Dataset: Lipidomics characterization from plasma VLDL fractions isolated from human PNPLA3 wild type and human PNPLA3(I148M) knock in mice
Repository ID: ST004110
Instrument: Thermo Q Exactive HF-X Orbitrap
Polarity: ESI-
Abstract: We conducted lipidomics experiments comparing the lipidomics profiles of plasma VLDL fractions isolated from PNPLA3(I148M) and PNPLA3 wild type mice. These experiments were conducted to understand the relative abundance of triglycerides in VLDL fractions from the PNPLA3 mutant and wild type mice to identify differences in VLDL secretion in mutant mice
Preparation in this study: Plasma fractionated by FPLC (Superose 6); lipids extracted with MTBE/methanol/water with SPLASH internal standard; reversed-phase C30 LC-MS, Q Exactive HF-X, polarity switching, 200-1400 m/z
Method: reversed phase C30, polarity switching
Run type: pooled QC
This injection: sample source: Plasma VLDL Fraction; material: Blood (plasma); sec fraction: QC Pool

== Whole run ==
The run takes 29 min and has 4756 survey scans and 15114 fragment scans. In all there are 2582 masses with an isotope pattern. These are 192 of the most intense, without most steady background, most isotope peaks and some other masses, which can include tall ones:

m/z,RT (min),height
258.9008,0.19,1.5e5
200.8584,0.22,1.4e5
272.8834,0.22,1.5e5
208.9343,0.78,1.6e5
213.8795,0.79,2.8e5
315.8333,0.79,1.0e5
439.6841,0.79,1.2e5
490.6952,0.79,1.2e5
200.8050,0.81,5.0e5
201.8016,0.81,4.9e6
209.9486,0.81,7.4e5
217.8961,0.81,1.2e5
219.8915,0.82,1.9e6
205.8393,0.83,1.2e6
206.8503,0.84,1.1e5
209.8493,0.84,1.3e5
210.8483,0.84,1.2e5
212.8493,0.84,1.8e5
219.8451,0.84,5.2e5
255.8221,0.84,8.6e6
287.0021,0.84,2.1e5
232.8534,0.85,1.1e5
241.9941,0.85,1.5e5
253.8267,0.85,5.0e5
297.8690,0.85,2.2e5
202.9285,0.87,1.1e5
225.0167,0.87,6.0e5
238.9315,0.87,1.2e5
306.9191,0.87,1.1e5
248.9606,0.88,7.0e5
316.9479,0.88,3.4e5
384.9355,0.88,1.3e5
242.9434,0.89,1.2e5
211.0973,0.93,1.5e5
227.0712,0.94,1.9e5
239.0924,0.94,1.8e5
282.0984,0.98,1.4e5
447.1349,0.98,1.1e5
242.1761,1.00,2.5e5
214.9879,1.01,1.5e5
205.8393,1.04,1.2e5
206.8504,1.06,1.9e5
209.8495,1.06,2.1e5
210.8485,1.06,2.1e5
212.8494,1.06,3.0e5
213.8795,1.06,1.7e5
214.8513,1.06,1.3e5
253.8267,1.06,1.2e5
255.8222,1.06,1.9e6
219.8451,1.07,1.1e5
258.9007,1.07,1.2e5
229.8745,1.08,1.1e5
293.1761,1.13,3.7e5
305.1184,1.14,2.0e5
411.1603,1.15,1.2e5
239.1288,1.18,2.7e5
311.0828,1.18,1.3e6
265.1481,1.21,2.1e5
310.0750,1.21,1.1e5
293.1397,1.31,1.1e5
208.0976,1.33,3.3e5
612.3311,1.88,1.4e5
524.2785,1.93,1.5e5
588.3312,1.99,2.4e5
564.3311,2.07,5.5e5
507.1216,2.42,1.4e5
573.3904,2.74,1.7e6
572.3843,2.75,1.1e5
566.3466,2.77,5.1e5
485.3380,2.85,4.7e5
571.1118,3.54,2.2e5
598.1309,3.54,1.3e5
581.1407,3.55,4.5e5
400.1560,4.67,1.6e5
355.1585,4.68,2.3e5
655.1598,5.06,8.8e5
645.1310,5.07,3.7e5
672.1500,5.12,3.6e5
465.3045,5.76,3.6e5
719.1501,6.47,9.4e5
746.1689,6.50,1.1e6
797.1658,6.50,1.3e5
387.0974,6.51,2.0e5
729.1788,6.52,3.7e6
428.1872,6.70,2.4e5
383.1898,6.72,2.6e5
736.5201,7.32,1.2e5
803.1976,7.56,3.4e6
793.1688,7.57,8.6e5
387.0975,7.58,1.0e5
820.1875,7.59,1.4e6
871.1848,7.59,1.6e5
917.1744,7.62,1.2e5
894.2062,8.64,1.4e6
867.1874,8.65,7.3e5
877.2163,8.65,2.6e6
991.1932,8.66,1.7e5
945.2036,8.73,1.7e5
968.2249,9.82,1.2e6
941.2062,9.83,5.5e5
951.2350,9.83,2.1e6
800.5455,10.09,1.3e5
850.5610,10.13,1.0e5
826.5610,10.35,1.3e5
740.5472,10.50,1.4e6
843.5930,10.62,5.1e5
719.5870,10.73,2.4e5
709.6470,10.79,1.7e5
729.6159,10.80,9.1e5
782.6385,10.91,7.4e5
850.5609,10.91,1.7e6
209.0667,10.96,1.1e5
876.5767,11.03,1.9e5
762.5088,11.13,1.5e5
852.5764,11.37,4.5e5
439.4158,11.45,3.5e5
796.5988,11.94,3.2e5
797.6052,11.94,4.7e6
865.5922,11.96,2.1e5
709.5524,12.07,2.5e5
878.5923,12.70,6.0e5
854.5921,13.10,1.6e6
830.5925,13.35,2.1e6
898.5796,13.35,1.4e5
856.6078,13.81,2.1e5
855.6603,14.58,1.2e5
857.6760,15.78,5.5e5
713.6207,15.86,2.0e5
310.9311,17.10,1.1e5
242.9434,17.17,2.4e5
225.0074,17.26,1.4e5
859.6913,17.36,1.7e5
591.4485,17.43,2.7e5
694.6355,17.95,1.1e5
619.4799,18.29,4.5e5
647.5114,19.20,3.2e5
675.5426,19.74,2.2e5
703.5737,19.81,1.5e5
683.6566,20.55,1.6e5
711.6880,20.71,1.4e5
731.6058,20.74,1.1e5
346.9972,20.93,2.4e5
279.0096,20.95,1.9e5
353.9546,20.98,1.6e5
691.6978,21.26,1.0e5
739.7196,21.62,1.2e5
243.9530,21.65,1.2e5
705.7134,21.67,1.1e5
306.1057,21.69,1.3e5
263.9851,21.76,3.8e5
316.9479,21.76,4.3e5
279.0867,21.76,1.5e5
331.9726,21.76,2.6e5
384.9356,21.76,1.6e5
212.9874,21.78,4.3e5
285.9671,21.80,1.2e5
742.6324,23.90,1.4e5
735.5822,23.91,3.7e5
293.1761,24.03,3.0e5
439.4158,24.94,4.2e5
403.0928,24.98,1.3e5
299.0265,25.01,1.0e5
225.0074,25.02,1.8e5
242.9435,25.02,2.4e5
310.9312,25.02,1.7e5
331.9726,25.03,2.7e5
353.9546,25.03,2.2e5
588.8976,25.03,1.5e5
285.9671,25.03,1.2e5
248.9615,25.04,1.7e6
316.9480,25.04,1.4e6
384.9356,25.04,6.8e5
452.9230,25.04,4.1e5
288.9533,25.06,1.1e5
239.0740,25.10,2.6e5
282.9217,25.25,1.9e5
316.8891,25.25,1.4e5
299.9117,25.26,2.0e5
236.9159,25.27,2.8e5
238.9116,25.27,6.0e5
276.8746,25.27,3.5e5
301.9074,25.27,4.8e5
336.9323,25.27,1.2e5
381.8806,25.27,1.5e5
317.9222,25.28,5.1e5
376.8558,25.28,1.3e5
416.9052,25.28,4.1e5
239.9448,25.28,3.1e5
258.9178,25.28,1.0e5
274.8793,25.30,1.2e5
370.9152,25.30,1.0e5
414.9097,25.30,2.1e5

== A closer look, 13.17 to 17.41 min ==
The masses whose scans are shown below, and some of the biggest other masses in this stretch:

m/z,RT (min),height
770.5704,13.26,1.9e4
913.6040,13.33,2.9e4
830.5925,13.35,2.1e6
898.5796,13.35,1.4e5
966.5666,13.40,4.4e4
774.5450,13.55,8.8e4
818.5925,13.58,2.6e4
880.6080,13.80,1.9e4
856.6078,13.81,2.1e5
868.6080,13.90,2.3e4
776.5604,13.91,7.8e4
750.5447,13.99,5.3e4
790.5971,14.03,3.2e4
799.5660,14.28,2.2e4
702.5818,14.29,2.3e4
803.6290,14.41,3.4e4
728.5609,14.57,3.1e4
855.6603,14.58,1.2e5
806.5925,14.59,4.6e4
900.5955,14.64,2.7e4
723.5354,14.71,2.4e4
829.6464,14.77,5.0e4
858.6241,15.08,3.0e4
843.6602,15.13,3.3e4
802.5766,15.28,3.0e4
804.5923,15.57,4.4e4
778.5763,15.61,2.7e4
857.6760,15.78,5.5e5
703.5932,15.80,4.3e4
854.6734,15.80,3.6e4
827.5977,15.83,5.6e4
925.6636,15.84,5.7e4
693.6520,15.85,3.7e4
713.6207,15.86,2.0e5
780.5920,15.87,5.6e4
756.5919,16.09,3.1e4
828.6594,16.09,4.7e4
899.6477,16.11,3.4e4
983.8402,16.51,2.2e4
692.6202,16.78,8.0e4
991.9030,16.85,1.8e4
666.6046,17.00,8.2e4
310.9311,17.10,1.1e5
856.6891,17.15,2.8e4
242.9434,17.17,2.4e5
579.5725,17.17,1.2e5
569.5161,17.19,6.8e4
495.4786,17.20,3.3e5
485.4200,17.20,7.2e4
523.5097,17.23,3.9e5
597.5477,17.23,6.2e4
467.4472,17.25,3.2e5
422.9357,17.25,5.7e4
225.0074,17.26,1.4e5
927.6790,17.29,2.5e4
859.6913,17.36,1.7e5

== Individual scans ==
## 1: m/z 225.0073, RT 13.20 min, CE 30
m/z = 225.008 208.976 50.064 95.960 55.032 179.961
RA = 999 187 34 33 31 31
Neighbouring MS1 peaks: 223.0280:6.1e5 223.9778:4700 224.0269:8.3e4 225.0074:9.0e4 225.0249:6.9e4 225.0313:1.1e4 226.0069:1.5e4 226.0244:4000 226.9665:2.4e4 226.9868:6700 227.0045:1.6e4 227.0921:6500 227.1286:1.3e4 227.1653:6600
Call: Tentative formulas, best first: C9H6ClN2O3-, score 0.18.

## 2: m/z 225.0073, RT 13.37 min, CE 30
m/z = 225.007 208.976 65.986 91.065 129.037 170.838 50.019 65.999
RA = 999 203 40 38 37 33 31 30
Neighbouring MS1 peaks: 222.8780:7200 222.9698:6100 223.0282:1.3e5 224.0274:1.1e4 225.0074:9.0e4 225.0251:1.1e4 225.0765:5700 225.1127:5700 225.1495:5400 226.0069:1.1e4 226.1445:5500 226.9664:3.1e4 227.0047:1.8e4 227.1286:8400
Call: Best ion formula, uncertain: C9H6ClN2O3-. Estimated probability 0.58.
Assigned peaks: 225.007 C9H6ClN2O3- (precursor) | 65.999 C3NO- (loss of C6H6ClNO2)

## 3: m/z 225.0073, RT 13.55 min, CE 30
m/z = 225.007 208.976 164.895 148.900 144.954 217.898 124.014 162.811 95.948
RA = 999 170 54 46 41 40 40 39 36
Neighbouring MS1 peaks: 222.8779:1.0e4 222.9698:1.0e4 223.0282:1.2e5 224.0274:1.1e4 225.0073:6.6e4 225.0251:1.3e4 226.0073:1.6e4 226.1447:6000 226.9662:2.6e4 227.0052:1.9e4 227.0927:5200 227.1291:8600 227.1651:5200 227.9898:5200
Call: Reads as inorganic or metal-containing ion. Estimated probability 0.65.

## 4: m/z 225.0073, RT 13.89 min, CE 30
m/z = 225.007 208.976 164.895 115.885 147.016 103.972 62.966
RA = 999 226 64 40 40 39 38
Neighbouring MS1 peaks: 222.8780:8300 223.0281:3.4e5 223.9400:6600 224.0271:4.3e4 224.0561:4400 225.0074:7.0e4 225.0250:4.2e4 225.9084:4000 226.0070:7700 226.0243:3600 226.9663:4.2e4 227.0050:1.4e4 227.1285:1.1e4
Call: Reads as inorganic or metal-containing ion. Estimated probability 0.65.

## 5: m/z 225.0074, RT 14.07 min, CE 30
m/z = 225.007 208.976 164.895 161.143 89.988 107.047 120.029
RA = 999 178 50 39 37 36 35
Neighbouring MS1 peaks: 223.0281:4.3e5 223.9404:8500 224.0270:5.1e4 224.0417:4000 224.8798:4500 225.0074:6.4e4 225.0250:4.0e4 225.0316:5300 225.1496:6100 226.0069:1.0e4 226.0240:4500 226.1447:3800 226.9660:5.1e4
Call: Tentative formulas, best first: C9H6ClN2O3-, score 0.12.

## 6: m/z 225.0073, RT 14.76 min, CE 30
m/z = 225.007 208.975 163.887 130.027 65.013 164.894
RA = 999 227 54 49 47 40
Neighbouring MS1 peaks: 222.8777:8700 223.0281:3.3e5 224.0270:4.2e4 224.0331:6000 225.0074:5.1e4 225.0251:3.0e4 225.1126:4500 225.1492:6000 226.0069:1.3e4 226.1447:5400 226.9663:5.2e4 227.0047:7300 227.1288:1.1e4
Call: Tentative formulas, best first: C6H9O7S-, score 0.53. The first would be C6H10O7S as [M-H]-.

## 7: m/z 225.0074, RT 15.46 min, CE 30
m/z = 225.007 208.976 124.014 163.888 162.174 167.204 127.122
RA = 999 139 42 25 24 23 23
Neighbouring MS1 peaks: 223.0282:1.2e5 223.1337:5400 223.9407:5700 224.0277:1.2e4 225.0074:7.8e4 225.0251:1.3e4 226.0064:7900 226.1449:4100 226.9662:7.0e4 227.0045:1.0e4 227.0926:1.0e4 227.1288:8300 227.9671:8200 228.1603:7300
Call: Tentative formulas, best first: C9H6ClN2O3-, score 0.13.

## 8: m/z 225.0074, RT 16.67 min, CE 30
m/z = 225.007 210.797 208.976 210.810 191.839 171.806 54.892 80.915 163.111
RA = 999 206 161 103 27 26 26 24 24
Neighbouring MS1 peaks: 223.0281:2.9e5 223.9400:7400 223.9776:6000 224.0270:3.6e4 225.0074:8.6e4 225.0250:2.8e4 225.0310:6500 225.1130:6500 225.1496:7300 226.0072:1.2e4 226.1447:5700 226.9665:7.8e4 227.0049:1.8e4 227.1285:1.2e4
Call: Reads as inorganic or metal-containing ion. Estimated probability 0.65.

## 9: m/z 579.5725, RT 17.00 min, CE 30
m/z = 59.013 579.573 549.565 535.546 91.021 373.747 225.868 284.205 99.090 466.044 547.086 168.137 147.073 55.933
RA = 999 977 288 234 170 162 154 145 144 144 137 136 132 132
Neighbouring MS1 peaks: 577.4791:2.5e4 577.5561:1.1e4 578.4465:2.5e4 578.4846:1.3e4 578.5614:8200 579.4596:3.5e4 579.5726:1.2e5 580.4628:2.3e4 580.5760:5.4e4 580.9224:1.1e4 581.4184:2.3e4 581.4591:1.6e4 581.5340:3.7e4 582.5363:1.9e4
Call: Best ion formula, uncertain: C38H75O3-. This scan alone may not settle the call.

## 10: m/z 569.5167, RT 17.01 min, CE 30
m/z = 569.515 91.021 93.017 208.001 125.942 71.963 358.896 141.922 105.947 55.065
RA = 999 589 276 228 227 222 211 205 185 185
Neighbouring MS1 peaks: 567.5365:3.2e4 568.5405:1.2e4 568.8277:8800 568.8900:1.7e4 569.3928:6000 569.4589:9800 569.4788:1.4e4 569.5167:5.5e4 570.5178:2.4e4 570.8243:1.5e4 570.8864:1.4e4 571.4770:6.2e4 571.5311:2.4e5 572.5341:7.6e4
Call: Best ion formula, uncertain: C35H69O5-. Another ion of the same compound would help confirm this. Some main peaks are unassigned, so the spectrum may be mixed.

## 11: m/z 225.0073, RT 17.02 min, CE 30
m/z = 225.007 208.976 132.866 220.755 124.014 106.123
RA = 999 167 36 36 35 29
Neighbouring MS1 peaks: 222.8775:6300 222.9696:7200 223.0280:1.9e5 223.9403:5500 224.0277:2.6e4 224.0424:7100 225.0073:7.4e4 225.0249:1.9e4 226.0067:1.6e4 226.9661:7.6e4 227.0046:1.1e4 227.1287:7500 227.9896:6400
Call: Tentative formulas, best first: C9H6ClN2O3-, score 0.19.

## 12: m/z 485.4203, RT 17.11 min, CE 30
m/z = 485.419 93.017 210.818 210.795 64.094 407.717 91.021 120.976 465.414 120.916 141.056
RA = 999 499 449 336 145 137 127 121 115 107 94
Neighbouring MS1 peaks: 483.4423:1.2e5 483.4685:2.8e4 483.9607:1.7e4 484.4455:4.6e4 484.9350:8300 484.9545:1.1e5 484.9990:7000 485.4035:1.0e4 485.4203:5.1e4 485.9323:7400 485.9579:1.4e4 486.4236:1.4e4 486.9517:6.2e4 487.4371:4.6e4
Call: No annotation. The spectrum may be mixed.

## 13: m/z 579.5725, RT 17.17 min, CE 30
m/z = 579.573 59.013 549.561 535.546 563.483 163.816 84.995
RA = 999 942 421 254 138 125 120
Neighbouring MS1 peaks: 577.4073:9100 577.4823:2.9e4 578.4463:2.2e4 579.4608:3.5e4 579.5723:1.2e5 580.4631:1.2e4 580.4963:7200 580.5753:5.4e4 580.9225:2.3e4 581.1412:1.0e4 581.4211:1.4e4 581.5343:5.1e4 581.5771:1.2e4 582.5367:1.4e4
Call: Best ion formula, uncertain: C38H75O3-.

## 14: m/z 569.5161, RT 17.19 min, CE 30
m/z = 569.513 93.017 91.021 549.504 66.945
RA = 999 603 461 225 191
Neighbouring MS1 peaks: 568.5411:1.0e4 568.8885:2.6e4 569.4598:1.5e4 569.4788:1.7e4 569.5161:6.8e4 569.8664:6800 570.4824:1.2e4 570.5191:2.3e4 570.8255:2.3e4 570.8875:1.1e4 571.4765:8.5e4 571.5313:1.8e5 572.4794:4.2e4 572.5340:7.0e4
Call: Composition C35H69O5-; not identified further. Another ion of the same compound would help confirm this. Some main peaks are unassigned, so the spectrum may be mixed.

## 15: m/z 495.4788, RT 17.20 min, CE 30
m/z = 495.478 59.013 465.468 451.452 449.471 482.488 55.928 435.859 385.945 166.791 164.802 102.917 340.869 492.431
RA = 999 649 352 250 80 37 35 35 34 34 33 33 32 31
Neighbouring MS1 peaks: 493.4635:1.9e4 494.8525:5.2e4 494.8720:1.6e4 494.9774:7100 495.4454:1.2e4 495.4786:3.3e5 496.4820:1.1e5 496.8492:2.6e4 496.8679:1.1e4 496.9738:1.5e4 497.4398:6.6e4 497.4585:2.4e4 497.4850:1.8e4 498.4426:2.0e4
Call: Composition C32H63O3-; not identified further.

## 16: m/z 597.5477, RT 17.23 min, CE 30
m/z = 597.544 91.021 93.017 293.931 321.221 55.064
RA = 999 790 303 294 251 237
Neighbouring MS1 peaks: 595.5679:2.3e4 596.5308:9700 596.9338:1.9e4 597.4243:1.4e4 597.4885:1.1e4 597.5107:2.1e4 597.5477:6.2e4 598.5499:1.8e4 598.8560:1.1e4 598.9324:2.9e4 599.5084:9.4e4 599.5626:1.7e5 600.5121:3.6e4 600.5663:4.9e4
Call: Best ion formula, uncertain: C37H73O5-. Another ion of the same compound would help confirm this. Some main peaks are unassigned, so the spectrum may be mixed.

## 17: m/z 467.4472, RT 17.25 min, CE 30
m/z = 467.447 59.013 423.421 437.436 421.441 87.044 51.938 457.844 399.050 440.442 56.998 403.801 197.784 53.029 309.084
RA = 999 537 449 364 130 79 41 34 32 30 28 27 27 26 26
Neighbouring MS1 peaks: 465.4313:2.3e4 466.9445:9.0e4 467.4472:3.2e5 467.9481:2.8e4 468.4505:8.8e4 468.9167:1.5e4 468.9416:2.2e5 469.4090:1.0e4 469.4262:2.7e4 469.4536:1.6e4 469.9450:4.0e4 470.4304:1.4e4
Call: Composition C30H59O3-; not identified further. Estimated probability 0.99. Likely class: Fatty Acyls.
Assigned peaks: 467.447 C30H59O3- (precursor) | 437.436 C29H57O2- (loss of CH2O) | 423.421 C28H55O2- (loss of C2H4O) | 421.441 C29H57O- (loss of CH2O2) | 56.998 C2HO2-

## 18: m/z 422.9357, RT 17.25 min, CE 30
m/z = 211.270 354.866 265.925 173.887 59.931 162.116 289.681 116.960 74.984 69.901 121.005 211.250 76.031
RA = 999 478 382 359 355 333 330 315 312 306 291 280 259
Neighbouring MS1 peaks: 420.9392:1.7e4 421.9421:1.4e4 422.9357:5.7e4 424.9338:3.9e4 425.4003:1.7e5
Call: Reads as inorganic or metal-containing ion. Estimated probability 0.65.

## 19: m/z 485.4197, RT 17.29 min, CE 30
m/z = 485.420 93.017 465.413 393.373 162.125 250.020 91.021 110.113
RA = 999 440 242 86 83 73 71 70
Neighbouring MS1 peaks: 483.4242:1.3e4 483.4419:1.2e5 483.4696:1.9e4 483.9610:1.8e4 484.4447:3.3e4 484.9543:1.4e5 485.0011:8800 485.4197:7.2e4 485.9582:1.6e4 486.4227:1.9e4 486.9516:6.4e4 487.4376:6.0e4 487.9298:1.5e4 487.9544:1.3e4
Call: Neutral losses: HF to 465.413. The spectrum may be mixed.

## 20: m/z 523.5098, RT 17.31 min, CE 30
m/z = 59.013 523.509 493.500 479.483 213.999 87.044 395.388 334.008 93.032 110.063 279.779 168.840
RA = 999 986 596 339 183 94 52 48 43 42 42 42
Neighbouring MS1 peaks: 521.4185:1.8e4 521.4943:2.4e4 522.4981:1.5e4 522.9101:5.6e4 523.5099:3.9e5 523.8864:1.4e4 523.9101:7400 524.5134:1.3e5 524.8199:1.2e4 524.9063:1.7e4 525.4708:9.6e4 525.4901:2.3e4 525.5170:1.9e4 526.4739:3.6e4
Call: Composition C34H67O3-; not identified further.

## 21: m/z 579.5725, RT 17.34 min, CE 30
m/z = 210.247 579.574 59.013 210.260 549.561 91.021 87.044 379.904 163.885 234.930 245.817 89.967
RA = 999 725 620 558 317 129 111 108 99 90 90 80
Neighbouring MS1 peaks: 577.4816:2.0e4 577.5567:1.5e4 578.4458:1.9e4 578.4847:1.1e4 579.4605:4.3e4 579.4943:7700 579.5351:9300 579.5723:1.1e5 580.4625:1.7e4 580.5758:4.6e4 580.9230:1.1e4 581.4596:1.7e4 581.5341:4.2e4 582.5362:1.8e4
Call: Best ion formula, uncertain: C38H75O3-. This scan alone may not settle the call.

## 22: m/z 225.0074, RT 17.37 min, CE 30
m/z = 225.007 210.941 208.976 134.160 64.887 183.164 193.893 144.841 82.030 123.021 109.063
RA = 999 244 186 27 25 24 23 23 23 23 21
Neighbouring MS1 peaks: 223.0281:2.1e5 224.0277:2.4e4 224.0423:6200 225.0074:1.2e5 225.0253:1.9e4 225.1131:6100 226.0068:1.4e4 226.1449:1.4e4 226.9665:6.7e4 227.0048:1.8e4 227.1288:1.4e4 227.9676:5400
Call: Reads as inorganic or metal-containing ion. Estimated probability 0.65.

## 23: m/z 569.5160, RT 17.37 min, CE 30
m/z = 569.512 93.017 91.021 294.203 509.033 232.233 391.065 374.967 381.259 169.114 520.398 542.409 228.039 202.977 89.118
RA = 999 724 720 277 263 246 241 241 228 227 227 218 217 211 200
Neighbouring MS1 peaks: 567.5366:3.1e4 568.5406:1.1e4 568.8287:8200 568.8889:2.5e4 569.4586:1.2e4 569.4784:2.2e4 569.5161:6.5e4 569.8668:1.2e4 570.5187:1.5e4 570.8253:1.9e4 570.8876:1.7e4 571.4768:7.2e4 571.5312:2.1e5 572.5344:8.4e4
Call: Best ion formula, uncertain: C35H69O5-. Another ion of the same compound would help confirm this. Some main peaks are unassigned, so the spectrum may be mixed.

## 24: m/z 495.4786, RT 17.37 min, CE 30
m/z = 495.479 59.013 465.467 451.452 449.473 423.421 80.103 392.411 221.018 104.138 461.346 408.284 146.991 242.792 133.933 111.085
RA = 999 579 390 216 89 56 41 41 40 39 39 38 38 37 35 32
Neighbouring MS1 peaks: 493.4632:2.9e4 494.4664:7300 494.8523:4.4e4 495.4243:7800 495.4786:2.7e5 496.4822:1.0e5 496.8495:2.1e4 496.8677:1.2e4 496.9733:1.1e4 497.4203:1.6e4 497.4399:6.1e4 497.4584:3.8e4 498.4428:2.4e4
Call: Composition C32H63O3-; not identified further. Estimated probability 0.99.
Assigned peaks: 495.479 C32H63O3- (precursor) | 465.467 C31H61O2- (loss of CH2O) | 451.452 C30H59O2- (loss of C2H4O) | 449.473 C31H61O- (loss of CH2O2) | 423.421 C28H55O2- (loss of C4H8O)

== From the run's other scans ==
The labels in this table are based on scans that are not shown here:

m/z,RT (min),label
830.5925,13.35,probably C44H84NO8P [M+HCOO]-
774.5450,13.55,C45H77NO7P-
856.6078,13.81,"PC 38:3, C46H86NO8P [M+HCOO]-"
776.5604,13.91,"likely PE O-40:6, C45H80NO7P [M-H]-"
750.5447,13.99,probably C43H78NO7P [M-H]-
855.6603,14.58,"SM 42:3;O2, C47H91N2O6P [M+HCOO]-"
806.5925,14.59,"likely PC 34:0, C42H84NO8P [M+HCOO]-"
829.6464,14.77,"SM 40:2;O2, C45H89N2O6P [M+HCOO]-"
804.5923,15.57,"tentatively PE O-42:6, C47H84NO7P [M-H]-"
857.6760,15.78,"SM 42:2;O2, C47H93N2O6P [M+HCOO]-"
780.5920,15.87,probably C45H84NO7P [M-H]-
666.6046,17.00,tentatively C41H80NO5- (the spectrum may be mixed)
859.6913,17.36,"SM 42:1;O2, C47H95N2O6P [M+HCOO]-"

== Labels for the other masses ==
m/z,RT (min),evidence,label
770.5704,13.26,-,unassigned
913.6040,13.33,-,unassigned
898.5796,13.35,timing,probably [M+HCOO+HCOONa]- of the molecule that gives 830.5925 (C44H84NO8P)
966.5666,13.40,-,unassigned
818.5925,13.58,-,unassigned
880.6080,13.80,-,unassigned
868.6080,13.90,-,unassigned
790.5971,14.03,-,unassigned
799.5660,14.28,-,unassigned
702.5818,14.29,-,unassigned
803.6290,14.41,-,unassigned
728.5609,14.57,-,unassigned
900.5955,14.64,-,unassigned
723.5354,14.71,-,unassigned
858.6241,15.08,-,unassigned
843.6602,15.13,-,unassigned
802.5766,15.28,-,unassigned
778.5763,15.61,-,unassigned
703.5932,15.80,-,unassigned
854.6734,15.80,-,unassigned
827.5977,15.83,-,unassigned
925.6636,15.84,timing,probably [M+HCOO+HCOONa]- of the molecule that gives 857.6760 (SM 42:2;O2)
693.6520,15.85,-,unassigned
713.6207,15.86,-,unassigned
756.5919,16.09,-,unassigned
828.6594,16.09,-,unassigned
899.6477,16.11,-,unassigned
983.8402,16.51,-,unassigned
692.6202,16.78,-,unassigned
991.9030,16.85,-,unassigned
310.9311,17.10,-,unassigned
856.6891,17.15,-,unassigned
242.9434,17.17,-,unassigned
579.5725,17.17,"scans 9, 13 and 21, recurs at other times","tentatively C38H75O3- (perhaps background, or a peak's tail)"
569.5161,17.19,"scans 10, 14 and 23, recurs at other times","tentatively C35H69O5- (the spectrum may be mixed) (perhaps background, or a peak's tail)"
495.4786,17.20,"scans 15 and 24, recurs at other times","probably C32H63O3- (perhaps background, or a peak's tail)"
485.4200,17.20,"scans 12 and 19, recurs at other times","unassigned (perhaps background, or a peak's tail)"
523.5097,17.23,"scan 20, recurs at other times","probably C34H67O3- (perhaps background, or a peak's tail)"
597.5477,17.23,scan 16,tentatively C37H73O5- (the spectrum may be mixed)
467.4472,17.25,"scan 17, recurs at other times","C30H59O3- (perhaps background, or a peak's tail)"
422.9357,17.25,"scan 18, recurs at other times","probably an inorganic or metal-containing ion (perhaps background, or a peak's tail)"
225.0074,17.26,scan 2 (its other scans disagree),tentatively C9H6ClN2O3-
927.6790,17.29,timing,probably [M+HCOO+HCOONa]- of the molecule that gives 859.6913 (SM 42:1;O2)

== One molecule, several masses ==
- At 13.35 min, 2 masses probably come from one molecule, C44H84NO8P: 830.5925 [M+HCOO]- and 898.5796 [M+HCOO+HCOONa]-.
- At 15.78 min, 2 masses probably come from one molecule, SM 42:2;O2 (C47H93N2O6P): 857.6760 [M+HCOO]- and 925.6636 [M+HCOO+HCOONa]-.
- At 17.36 min, 2 masses probably come from one molecule, SM 42:1;O2 (C47H95N2O6P): 859.6913 [M+HCOO]- and 927.6790 [M+HCOO+HCOONa]-.